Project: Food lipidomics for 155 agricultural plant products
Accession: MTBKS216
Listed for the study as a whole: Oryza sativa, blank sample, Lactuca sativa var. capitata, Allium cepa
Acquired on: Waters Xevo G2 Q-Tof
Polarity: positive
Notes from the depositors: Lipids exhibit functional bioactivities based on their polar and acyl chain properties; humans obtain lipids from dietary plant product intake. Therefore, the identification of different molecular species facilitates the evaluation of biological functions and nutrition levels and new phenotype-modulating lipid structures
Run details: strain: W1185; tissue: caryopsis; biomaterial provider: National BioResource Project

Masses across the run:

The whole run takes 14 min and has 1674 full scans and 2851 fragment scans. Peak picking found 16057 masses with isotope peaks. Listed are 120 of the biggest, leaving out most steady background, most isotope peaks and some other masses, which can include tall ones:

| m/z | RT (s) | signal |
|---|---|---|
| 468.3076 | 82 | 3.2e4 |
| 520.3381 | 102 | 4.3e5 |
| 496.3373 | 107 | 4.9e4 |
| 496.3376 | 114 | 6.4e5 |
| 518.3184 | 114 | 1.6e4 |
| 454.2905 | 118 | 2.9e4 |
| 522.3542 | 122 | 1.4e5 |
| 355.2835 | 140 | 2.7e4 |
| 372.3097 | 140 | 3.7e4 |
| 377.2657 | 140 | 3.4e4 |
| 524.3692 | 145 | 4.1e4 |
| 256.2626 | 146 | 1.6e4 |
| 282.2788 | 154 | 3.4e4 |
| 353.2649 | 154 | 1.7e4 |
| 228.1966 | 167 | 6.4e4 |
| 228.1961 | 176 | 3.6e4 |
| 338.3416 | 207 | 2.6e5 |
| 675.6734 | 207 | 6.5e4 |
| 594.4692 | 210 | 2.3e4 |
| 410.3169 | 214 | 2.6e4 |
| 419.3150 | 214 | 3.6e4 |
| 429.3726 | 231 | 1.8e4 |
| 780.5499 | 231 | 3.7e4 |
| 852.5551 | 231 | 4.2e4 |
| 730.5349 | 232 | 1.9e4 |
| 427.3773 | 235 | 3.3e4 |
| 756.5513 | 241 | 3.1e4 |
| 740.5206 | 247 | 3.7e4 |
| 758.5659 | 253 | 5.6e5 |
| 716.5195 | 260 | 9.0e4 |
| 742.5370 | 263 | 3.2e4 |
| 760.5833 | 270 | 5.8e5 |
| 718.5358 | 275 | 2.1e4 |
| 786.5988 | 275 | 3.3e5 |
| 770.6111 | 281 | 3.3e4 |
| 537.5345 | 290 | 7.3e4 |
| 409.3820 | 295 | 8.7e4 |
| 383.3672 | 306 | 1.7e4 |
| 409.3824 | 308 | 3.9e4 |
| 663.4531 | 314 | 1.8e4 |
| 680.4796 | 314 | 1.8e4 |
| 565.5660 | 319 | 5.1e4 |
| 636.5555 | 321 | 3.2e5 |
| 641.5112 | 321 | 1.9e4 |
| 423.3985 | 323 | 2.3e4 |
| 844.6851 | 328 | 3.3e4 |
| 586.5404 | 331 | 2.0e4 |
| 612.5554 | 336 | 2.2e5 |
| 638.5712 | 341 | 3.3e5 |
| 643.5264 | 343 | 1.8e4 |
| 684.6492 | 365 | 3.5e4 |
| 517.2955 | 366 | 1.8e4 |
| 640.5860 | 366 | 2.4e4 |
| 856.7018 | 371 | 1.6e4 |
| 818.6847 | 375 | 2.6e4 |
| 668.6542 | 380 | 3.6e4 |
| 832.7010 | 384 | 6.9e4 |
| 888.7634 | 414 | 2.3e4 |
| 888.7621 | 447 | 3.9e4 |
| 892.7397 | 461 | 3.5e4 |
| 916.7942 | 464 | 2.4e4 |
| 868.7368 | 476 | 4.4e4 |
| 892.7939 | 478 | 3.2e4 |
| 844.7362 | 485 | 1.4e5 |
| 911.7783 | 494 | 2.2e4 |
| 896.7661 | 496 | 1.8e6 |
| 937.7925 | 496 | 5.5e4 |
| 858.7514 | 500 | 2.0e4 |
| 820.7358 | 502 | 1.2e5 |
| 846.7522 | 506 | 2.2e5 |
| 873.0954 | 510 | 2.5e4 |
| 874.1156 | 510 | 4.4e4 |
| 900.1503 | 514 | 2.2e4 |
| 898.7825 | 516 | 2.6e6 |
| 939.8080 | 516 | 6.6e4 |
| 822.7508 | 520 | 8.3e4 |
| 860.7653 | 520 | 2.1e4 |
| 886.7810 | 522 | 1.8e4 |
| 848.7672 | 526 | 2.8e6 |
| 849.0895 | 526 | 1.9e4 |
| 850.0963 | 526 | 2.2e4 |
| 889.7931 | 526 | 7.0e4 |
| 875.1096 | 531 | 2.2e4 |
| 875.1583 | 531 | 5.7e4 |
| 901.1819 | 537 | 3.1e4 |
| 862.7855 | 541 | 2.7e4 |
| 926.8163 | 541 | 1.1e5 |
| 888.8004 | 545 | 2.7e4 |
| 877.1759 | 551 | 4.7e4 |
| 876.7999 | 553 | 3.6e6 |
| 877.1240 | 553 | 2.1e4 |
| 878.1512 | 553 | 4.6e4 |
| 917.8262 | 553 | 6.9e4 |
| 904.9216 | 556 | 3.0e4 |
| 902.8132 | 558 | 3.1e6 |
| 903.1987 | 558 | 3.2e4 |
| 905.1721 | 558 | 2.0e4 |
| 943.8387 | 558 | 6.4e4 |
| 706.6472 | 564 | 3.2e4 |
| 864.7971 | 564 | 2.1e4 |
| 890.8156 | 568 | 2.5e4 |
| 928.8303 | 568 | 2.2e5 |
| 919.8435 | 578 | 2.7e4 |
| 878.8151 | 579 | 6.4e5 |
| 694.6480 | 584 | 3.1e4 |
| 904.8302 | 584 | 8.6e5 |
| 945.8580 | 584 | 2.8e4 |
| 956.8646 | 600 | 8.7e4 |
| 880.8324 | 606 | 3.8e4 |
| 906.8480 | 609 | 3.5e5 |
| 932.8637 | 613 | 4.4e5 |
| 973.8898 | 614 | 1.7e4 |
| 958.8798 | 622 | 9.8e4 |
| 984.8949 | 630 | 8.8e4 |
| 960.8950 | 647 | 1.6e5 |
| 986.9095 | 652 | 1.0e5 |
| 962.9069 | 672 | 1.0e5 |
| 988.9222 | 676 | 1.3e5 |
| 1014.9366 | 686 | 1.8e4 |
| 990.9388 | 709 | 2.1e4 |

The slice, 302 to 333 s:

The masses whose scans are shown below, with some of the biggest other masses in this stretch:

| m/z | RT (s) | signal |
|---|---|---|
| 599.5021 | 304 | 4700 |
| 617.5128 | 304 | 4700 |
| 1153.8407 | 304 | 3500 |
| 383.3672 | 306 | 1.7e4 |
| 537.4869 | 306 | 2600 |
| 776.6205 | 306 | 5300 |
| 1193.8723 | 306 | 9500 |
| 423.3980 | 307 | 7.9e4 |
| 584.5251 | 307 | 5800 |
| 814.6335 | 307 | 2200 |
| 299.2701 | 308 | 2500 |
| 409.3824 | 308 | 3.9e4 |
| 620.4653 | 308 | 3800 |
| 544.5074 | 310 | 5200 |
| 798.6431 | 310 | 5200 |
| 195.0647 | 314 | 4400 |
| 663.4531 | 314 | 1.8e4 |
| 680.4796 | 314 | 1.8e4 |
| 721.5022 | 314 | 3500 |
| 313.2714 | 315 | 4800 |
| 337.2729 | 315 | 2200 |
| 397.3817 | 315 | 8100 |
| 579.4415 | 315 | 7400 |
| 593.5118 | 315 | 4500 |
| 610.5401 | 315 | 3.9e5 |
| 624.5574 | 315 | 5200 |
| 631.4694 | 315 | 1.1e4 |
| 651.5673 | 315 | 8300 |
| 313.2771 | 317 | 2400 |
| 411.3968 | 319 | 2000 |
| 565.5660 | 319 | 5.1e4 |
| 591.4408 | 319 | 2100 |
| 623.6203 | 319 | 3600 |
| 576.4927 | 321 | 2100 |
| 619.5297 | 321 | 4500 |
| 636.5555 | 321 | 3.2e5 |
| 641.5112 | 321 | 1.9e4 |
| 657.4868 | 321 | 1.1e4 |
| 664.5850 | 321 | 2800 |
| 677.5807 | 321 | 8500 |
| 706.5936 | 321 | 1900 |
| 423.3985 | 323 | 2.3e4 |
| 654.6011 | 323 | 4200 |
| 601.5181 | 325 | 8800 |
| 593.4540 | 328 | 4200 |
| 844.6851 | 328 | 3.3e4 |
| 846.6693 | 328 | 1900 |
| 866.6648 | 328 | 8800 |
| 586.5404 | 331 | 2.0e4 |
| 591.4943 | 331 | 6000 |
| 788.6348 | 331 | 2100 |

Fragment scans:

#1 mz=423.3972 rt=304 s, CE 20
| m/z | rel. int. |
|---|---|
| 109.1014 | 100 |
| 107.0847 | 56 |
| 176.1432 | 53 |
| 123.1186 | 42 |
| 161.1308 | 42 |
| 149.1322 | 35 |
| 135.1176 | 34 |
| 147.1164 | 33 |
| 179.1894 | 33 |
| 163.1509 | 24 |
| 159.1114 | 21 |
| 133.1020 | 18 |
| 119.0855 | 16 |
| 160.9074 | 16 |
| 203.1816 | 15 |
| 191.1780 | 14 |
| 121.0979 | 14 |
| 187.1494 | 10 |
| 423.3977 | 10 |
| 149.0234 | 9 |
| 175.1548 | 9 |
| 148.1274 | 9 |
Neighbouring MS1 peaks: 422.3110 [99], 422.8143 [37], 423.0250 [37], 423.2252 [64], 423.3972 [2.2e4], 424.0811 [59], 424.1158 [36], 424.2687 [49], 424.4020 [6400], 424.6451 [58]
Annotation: Ion formula probably C31H51+. A better scan would help confirm this. (p = 0.84).
Ranked candidates for C31H50 [M+H]+: C=CC12CCC3C(C)(C)CCCC3(C)C1CCC1C3(C)CCC(C(=C)C)C3CCC12C (11%); C=CC12CCC(C(=C)C)C1CCC1(C)C2CCC2C3(C)CCCC(C)(C)C3CCC21C (10%); C=CC(=C)C1CCC2(C)C1CCC1(C)C2CCC2C3(C)CCCC(C)(C)C3CCC21C (8%); none of these (71%)

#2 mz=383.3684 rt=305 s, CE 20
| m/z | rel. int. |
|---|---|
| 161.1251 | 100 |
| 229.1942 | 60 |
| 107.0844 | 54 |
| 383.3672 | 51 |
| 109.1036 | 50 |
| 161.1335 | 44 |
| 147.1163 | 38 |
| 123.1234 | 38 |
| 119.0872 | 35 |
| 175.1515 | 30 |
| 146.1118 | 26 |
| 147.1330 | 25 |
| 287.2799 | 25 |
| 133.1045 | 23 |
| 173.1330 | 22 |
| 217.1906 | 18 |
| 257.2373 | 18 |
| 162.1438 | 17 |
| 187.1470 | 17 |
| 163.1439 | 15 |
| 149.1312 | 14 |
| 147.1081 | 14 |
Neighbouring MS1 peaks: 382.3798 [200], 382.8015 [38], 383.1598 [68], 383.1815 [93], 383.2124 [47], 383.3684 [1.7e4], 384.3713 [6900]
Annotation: Ion formula probably C28H47+. A better scan would help confirm this. Much of the strong signal is not assigned to this ion.

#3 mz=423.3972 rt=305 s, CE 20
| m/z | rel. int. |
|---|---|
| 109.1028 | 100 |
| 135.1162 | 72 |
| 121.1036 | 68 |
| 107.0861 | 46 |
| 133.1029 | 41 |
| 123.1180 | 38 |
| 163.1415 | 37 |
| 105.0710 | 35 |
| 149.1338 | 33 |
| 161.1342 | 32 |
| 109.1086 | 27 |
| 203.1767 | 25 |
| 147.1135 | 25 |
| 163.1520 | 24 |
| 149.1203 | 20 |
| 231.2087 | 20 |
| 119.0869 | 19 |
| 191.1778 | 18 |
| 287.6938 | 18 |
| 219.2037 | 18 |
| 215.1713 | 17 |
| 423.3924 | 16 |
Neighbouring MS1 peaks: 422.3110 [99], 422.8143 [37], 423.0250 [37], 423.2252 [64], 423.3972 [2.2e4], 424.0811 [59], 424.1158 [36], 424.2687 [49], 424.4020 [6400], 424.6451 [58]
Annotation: Ion formula probably C31H51+. A better scan would help confirm this. Much of the strong signal is not assigned to this ion.

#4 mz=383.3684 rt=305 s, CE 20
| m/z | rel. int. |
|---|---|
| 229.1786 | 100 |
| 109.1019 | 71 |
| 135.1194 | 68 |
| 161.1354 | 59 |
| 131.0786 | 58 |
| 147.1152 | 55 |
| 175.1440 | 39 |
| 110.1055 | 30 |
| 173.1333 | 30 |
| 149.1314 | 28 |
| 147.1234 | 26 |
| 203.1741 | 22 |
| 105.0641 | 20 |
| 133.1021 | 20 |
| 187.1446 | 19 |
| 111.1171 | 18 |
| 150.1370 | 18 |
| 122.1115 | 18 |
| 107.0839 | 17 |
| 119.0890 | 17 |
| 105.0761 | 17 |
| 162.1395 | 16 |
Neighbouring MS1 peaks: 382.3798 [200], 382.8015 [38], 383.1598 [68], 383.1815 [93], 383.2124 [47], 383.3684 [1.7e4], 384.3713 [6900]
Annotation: Ion formula probably C28H47+. A better scan would help confirm this. Much of the strong signal is not assigned to this ion.

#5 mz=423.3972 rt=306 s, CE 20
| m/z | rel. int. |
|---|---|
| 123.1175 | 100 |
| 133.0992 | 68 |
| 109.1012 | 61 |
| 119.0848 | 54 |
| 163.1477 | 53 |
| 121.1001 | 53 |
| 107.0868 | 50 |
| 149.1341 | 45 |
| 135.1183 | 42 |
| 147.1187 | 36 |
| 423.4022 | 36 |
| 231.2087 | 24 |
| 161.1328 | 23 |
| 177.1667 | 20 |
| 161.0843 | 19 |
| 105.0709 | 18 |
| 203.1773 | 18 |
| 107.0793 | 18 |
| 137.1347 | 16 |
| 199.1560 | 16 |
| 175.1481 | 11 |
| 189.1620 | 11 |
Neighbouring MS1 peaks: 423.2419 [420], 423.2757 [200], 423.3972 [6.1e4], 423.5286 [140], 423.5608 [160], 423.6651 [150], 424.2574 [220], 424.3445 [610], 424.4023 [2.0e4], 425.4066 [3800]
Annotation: Ion formula probably C31H51+. A better scan would help confirm this. (p = 0.84).
Ranked candidates for C31H50 [M+H]+: C=CC12CCC3C(C)(C)CCCC3(C)C1CCC1C3(C)CCC(C(=C)C)C3CCC12C (11%); C=CC12CCC(C(=C)C)C1CCC1(C)C2CCC2C3(C)CCCC(C)(C)C3CCC21C (10%); C=CC(=C)C1CCC2(C)C1CCC1(C)C2CCC2C3(C)CCCC(C)(C)C3CCC21C (8%); none of these (71%)

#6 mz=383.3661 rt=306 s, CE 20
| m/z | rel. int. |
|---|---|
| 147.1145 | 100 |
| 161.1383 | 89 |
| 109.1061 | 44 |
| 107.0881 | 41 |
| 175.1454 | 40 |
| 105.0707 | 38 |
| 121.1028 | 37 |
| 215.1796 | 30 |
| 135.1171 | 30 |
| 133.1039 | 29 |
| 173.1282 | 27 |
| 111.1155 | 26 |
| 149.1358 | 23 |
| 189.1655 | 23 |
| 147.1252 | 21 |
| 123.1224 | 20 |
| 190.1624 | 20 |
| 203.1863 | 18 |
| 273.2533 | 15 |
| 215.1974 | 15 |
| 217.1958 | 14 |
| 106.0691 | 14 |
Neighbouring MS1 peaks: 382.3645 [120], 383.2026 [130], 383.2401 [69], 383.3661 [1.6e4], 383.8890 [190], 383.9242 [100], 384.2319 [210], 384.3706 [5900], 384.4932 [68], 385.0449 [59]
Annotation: Assigned product ions: 217.1958 C16H25+, 215.1796 C16H23+, 135.1171 C10H15+, 111.1155 C8H15+, 105.0707 C8H9+. Ion formula probably C28H47+. Much of the strong signal is not assigned to this ion.

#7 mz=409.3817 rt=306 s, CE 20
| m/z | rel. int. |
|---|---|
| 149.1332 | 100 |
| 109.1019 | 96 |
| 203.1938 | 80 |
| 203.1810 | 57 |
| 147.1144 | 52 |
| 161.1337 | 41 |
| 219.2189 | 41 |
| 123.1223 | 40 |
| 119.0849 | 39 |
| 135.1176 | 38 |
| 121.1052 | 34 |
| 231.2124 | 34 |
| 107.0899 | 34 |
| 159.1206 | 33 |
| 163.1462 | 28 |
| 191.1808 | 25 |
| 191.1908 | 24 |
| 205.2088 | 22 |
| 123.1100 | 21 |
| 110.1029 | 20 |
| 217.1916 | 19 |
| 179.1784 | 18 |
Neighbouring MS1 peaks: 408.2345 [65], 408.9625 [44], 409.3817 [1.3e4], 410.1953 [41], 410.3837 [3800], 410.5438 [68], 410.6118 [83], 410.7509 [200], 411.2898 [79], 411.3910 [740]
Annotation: Peaks explained: 203.1810 C15H23+, 161.1337 C12H17+, 149.1332 C11H17+, 109.1019 C8H13+. Ion formula probably C30H49+. Much of the strong signal is not assigned to this ion.

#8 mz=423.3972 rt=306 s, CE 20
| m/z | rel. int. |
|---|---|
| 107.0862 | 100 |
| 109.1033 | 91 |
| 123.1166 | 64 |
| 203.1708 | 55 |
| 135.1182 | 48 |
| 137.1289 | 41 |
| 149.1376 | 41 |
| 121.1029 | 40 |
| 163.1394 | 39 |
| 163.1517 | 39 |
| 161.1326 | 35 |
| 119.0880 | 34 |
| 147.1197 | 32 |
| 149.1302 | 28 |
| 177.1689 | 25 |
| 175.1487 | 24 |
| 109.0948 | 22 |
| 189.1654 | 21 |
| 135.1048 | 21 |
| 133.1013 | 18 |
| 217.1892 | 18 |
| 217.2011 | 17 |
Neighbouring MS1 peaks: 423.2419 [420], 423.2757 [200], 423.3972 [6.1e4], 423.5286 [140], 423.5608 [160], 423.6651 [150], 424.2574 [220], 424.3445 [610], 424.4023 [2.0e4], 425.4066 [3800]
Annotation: Ion formula probably C31H51+. A better scan would help confirm this. Much of the strong signal is not assigned to this ion.

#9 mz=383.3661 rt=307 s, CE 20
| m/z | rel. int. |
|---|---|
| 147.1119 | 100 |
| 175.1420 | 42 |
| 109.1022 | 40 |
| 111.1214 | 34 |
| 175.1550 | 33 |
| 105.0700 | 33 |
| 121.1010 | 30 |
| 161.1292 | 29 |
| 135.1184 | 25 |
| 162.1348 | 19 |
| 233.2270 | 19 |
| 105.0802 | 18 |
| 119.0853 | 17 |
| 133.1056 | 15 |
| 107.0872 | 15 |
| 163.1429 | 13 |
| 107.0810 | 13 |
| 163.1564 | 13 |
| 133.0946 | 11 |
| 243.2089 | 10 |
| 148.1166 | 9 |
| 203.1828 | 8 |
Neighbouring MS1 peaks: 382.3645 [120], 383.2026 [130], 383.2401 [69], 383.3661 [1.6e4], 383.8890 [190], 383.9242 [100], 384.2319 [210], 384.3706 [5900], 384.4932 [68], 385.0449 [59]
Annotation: Peaks explained: 233.2270 C17H29+, 121.1010 C9H13+, 109.1022 C8H13+, 105.0700 C8H9+. Ion formula probably C28H47+. Much of the strong signal is not assigned to this ion.

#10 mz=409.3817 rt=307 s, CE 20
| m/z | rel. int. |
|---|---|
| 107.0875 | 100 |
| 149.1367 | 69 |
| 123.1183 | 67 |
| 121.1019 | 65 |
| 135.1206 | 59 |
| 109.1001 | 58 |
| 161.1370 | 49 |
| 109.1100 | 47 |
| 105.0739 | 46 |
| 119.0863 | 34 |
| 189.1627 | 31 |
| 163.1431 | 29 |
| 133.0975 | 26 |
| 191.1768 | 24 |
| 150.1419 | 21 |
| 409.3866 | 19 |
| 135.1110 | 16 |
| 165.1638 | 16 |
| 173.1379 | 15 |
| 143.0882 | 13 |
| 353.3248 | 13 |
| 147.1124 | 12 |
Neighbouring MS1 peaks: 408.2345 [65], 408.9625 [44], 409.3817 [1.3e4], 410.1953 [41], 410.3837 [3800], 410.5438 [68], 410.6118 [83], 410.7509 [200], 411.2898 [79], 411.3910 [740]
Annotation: Fragments: 121.1019 C9H13+, 119.0863 C9H11+, 109.1001 C8H13+. Ion formula probably C30H49+. Much of the strong signal is not assigned to this ion.

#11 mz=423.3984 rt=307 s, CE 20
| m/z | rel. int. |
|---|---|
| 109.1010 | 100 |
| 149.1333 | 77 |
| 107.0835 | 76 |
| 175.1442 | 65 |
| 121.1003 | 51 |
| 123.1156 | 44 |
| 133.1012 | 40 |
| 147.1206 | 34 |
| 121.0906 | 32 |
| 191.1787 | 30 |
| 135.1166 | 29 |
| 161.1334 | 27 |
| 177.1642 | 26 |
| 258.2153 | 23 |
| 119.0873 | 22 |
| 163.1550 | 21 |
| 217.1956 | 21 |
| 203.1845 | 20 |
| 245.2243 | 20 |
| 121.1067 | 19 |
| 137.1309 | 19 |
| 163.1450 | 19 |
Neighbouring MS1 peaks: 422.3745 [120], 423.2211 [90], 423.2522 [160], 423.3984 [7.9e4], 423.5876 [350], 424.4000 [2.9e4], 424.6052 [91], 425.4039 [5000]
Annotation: Ion formula probably C31H51+. A better scan would help confirm this.

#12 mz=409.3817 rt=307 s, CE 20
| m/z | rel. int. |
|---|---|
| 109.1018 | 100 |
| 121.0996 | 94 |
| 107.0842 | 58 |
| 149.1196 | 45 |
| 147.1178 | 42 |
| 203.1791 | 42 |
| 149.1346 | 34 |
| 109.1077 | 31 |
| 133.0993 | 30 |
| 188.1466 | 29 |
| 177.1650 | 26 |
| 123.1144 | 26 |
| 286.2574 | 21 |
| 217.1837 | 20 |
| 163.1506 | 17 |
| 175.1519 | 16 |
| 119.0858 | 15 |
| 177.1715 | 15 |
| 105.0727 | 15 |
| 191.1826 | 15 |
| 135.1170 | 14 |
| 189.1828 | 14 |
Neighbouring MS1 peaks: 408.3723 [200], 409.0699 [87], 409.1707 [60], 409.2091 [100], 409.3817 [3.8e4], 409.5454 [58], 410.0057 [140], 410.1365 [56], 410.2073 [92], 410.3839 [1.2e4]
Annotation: Ion formula C30H49+; adduct and structure open. A better scan would help confirm this. Much of the strong signal is not assigned to this ion.

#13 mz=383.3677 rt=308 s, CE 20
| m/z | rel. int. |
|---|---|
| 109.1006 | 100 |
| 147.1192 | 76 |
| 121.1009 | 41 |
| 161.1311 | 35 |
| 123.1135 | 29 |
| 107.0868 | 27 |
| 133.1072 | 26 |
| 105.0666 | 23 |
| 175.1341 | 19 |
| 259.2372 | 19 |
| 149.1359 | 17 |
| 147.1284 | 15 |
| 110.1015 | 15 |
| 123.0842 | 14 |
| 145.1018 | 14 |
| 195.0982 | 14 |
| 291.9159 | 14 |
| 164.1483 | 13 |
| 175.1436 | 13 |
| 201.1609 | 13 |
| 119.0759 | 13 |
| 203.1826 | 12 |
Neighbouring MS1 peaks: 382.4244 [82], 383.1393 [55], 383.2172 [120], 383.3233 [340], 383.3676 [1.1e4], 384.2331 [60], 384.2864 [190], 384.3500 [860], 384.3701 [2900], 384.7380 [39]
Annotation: Assigned product ions: 161.1311 C12H17+, 121.1009 C9H13+, 109.1006 C8H13+, 107.0868 C8H11+. Ion formula probably C28H47+. Much of the strong signal is not assigned to this ion.

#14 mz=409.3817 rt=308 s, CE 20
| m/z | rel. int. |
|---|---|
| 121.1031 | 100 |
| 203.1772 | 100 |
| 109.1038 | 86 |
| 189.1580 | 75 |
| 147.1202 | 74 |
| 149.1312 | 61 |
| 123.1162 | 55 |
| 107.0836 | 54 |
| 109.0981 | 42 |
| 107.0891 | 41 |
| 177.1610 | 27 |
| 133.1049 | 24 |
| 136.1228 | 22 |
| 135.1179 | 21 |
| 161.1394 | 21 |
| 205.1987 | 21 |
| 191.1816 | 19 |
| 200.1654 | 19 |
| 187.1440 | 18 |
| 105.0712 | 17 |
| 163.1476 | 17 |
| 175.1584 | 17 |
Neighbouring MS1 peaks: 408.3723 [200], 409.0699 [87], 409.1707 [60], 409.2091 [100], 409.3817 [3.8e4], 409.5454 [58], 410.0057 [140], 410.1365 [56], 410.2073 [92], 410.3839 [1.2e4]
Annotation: Peaks explained: 149.1312 C11H17+, 135.1179 C10H15+, 123.1162 C9H15+, 105.0712 C8H9+. Ion formula C30H49+; adduct and structure open. Much of the strong signal is not assigned to this ion.

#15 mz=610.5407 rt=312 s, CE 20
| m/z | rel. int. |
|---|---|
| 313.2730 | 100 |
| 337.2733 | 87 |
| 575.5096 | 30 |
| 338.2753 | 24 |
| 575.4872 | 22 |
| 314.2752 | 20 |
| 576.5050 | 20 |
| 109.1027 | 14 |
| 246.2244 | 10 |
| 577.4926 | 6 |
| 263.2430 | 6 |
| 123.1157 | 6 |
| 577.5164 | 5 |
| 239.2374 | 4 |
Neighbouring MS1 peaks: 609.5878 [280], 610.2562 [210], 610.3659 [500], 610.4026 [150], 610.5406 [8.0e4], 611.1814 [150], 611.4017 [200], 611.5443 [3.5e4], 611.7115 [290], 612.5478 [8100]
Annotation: Fragment formulas: 337.2733 C21H37O3+, 313.2730 C19H37O3+, 239.2374 C16H31O+, 123.1157 C9H15+. Ion formula C37H72NO5+; adduct and structure open. (p = 0.99) Likely class: Glycerolipids.

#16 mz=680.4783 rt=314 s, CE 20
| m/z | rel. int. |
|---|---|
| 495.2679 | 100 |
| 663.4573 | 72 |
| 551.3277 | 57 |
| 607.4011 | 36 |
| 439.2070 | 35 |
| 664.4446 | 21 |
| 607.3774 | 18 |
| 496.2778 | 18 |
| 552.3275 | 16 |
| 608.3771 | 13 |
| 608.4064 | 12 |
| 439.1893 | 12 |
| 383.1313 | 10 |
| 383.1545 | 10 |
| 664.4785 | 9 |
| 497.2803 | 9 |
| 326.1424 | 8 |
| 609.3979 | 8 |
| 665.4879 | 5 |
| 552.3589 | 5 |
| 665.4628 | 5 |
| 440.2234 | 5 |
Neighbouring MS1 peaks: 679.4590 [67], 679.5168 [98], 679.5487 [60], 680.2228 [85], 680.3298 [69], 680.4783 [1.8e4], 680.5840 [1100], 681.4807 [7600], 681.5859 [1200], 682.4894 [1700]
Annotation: Ion formula C42H67NO4P+; adduct and structure open. Another ion of the same compound would help confirm this. (p = 0.95)

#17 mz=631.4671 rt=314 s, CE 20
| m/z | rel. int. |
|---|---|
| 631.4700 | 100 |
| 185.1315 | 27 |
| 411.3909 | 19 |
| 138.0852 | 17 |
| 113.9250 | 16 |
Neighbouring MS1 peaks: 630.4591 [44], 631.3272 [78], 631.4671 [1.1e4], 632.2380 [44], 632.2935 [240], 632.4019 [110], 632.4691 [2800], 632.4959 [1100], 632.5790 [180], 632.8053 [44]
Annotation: Appears at about the same time as scan 15, and the two masses fit one molecule, C37H68O5, as [M+NH4]+ there and [M+K]+ here. That would make the ion C37H68KO5+.

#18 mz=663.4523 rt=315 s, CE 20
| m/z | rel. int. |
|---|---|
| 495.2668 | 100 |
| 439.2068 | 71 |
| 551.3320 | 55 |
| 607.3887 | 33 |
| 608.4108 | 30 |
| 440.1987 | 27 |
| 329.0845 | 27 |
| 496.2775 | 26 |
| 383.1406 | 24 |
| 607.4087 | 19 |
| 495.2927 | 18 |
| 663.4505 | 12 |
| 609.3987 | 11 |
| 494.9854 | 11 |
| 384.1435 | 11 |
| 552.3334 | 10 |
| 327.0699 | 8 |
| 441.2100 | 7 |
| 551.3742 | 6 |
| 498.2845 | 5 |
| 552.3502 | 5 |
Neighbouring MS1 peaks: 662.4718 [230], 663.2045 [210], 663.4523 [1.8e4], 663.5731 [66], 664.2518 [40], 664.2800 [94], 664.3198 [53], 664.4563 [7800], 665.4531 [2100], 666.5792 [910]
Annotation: Elutes with scan 16, whose fragments include this mass, so it may be a piece broken off in the ion source. Going by this scan only: The precursor loses C4H8 (butene) to 607.3887. C42H63O4P, [M+H]+: Tris(2,4-di-tert-butylphenyl)phosphate or an isomer (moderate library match). CC(C)(C)c1ccc(OP(=O)(Oc2ccc(C(C)(C)C)cc2C(C)(C)C)Oc2ccc(C(C)(C)C)cc2C(C)(C)C)c(C(C)(C)C)c1. (Organic acids and derivatives / Organic phosphoric acids and derivatives)

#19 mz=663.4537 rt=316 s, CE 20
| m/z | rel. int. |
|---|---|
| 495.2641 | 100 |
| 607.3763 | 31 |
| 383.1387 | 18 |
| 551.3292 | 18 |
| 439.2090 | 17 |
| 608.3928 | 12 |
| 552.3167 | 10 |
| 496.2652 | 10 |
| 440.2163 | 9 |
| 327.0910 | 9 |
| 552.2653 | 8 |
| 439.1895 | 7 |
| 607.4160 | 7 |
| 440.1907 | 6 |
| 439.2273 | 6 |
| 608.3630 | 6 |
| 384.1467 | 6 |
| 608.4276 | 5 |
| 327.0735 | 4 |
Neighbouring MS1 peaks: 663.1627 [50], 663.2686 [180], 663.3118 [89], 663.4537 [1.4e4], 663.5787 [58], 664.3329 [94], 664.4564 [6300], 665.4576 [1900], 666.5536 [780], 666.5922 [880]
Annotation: Elutes with scan 16, whose fragments include this mass, so it may be a piece formed before the scan. Going by this scan only: Ion formula C42H64O4P+; adduct and structure open. (p = 0.97). Likely class: Organic phosphoric acids and derivatives.
Ranked candidates for C42H63O4P [M+H]+: Tris(2,4-di-tert-butylphenyl)phosphate, CC(C)(C)c1ccc(OP(=O)(Oc2ccc(C(C)(C)C)cc2C(C)(C)C)Oc2ccc(C(C)(C)C)cc2C(C)(C)C)c(C(C)(C)C)c1 (16%); tris(2,3-ditert-butylphenyl) phosphate, CC(C)(C)c1cccc(OP(=O)(Oc2cccc(C(C)(C)C)c2C(C)(C)C)Oc2cccc(C(C)(C)C)c2C(C)(C)C)c1C(C)(C)C (5%); tris(2,5-ditert-butylphenyl) phosphate, CC(C)(C)c1ccc(C(C)(C)C)c(OP(=O)(Oc2cc(C(C)(C)C)ccc2C(C)(C)C)Oc2cc(C(C)(C)C)ccc2C(C)(C)C)c1 (4%); none of these (75%)

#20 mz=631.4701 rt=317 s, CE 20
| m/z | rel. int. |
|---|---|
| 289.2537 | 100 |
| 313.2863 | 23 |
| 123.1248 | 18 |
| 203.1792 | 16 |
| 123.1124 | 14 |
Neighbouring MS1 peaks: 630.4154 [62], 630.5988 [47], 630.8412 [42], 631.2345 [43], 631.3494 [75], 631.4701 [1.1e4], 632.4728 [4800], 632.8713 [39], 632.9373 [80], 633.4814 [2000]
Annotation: Elutes with scan 15, and together they fit one molecule, C37H68O5, as [M+NH4]+ there and [M+K]+ here. That would make the ion C37H68KO5+.

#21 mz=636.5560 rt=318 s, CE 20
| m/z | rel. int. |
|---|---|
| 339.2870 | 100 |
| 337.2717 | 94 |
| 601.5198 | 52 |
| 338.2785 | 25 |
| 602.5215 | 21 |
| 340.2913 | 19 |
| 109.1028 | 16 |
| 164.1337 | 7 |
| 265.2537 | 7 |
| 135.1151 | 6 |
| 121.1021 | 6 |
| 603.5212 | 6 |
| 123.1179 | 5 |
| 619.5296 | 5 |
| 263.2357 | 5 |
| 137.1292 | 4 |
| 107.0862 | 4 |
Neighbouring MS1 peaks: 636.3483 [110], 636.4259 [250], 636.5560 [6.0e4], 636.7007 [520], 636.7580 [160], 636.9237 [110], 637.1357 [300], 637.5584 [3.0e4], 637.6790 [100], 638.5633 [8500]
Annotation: Level 3: DG 18:1_18:2 | C39H70O5 | [M+NH4]+. Double-bond positions are not determined.

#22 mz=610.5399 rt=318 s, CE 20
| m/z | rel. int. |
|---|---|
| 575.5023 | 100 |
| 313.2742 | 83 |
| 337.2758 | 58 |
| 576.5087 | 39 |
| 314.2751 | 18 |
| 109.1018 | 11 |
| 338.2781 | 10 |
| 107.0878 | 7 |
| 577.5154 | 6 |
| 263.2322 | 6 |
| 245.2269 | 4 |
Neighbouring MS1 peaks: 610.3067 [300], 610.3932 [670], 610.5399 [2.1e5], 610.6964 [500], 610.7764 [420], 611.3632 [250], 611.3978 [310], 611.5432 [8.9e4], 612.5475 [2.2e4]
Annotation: Peaks explained: 575.5023 C37H67O4+, 313.2742 C19H37O3+. The fragments point to diacylglycerol: DG 16:0_18:2, C37H68O5, [M+NH4]+.

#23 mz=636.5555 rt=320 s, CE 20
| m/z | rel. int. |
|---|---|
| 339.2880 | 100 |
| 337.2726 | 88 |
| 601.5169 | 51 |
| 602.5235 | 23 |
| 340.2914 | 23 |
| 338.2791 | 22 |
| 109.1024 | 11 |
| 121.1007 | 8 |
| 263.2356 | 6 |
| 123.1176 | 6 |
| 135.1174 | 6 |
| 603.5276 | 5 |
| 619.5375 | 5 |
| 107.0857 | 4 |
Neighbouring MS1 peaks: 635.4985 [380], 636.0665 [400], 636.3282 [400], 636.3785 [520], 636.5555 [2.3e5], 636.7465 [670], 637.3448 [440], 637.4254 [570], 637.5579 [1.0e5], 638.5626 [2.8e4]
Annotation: Fragment formulas: 339.2880 C21H39O3+, 337.2726 C21H37O3+. Fragments are those of a diacylglycerol. Mass fits DG 18:1_18:2, C39H70O5, as [M+NH4]+.

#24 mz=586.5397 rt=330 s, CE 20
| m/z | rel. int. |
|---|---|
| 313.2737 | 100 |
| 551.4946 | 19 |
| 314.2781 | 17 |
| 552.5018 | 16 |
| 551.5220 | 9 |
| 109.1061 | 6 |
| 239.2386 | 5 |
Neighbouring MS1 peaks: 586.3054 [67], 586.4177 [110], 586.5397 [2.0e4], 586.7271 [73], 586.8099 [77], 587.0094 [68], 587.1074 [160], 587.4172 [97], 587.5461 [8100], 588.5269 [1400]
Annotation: C35H72NO5+; most likely C35H68O5 as [M+NH4]+. No structure assigned. (p = 1.00) Likely class: Glycerolipids.

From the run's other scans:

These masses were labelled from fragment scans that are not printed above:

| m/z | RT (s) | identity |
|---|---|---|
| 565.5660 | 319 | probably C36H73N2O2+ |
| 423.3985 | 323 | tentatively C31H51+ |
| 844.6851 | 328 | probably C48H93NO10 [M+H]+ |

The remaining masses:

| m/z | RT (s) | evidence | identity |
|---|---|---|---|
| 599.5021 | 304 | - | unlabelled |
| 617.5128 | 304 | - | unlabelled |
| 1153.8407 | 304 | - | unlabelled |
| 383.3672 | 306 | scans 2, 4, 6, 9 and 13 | tentatively C28H47+ (the spectrum may be mixed) |
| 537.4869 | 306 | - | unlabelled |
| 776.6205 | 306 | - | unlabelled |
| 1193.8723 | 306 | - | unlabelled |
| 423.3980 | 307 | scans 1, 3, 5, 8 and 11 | tentatively C31H51+ |
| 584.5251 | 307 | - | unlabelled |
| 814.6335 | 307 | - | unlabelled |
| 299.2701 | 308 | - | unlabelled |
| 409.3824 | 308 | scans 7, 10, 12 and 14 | tentatively C30H49+ (the spectrum may be mixed) |
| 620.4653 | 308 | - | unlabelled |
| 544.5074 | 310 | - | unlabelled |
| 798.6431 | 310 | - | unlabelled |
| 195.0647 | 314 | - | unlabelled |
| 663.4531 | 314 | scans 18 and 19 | tentatively Tris(2,4-di-tert-butylphenyl)phosphate or an isomer, C42H63O4P [M+H]+, usually a lab contaminant |
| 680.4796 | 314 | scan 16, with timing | probably [M+NH4]+ of the molecule that gives 663.4531 (tentatively Tris(2,4-di-tert-butylphenyl)phosphate or an isomer), usually a lab contaminant |
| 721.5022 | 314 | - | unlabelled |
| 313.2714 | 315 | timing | probably an in-source fragment of the molecule that gives 610.5401 (DG 16:0_18:2) |
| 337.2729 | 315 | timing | probably an in-source fragment of the molecule that gives 610.5401 (DG 16:0_18:2) |
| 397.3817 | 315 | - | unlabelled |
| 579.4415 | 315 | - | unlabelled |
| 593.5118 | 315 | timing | probably [M+H]+ of the molecule that gives 610.5401 (DG 16:0_18:2) |
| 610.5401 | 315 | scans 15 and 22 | DG 16:0_18:2, C37H68O5 [M+NH4]+ |
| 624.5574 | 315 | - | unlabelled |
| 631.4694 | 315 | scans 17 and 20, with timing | probably [M+K]+ of the molecule that gives 610.5401 (DG 16:0_18:2) |
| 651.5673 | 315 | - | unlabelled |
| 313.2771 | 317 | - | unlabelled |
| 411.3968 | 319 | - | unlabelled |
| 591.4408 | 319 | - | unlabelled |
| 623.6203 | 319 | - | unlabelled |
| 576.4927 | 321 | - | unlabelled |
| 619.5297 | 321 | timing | probably [M+H]+ of the molecule that gives 636.5555 (DG 18:1_18:2) |
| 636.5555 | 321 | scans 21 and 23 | DG 18:1_18:2, C39H70O5 [M+NH4]+ |
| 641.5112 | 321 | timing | probably [M+Na]+ of the molecule that gives 636.5555 (DG 18:1_18:2) |
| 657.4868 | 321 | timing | probably [M+K]+ of the molecule that gives 636.5555 (DG 18:1_18:2) |
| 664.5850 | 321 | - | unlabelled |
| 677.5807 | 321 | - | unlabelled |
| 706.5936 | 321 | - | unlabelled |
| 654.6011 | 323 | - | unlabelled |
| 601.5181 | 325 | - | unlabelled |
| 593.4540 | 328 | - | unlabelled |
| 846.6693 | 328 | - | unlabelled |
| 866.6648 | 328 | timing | probably [M+Na]+ of the molecule that gives 844.6851 (C48H93NO10) |
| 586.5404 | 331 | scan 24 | probably C35H68O5 [M+NH4]+ |
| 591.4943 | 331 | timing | probably [M+Na]+ of the molecule that gives 586.5404 (C35H68O5) |
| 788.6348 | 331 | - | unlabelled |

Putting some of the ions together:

- At 314 s, 2 masses probably come from one molecule, tentatively Tris(2,4-di-tert-butylphenyl)phosphate or an isomer (C42H63O4P), usually a lab contaminant: 663.4531 [M+H]+ and 680.4796 [M+NH4]+.
- At 315 s, 5 masses probably come from one molecule, DG 16:0_18:2 (C37H68O5): 610.5401 [M+NH4]+, 593.5118 [M+H]+, 631.4694 [M+K]+, 313.2714 fragment and 337.2729 fragment.
- At 321 s, 4 masses probably come from one molecule, DG 18:1_18:2 (C39H70O5): 636.5555 [M+NH4]+, 619.5297 [M+H]+, 641.5112 [M+Na]+ and 657.4868 [M+K]+.
- At 328 s, 2 masses probably come from one molecule, C48H93NO10: 844.6851 [M+H]+ and 866.6648 [M+Na]+.
- At 331 s, 2 masses probably come from one molecule, C35H68O5: 586.5404 [M+NH4]+ and 591.4943 [M+Na]+.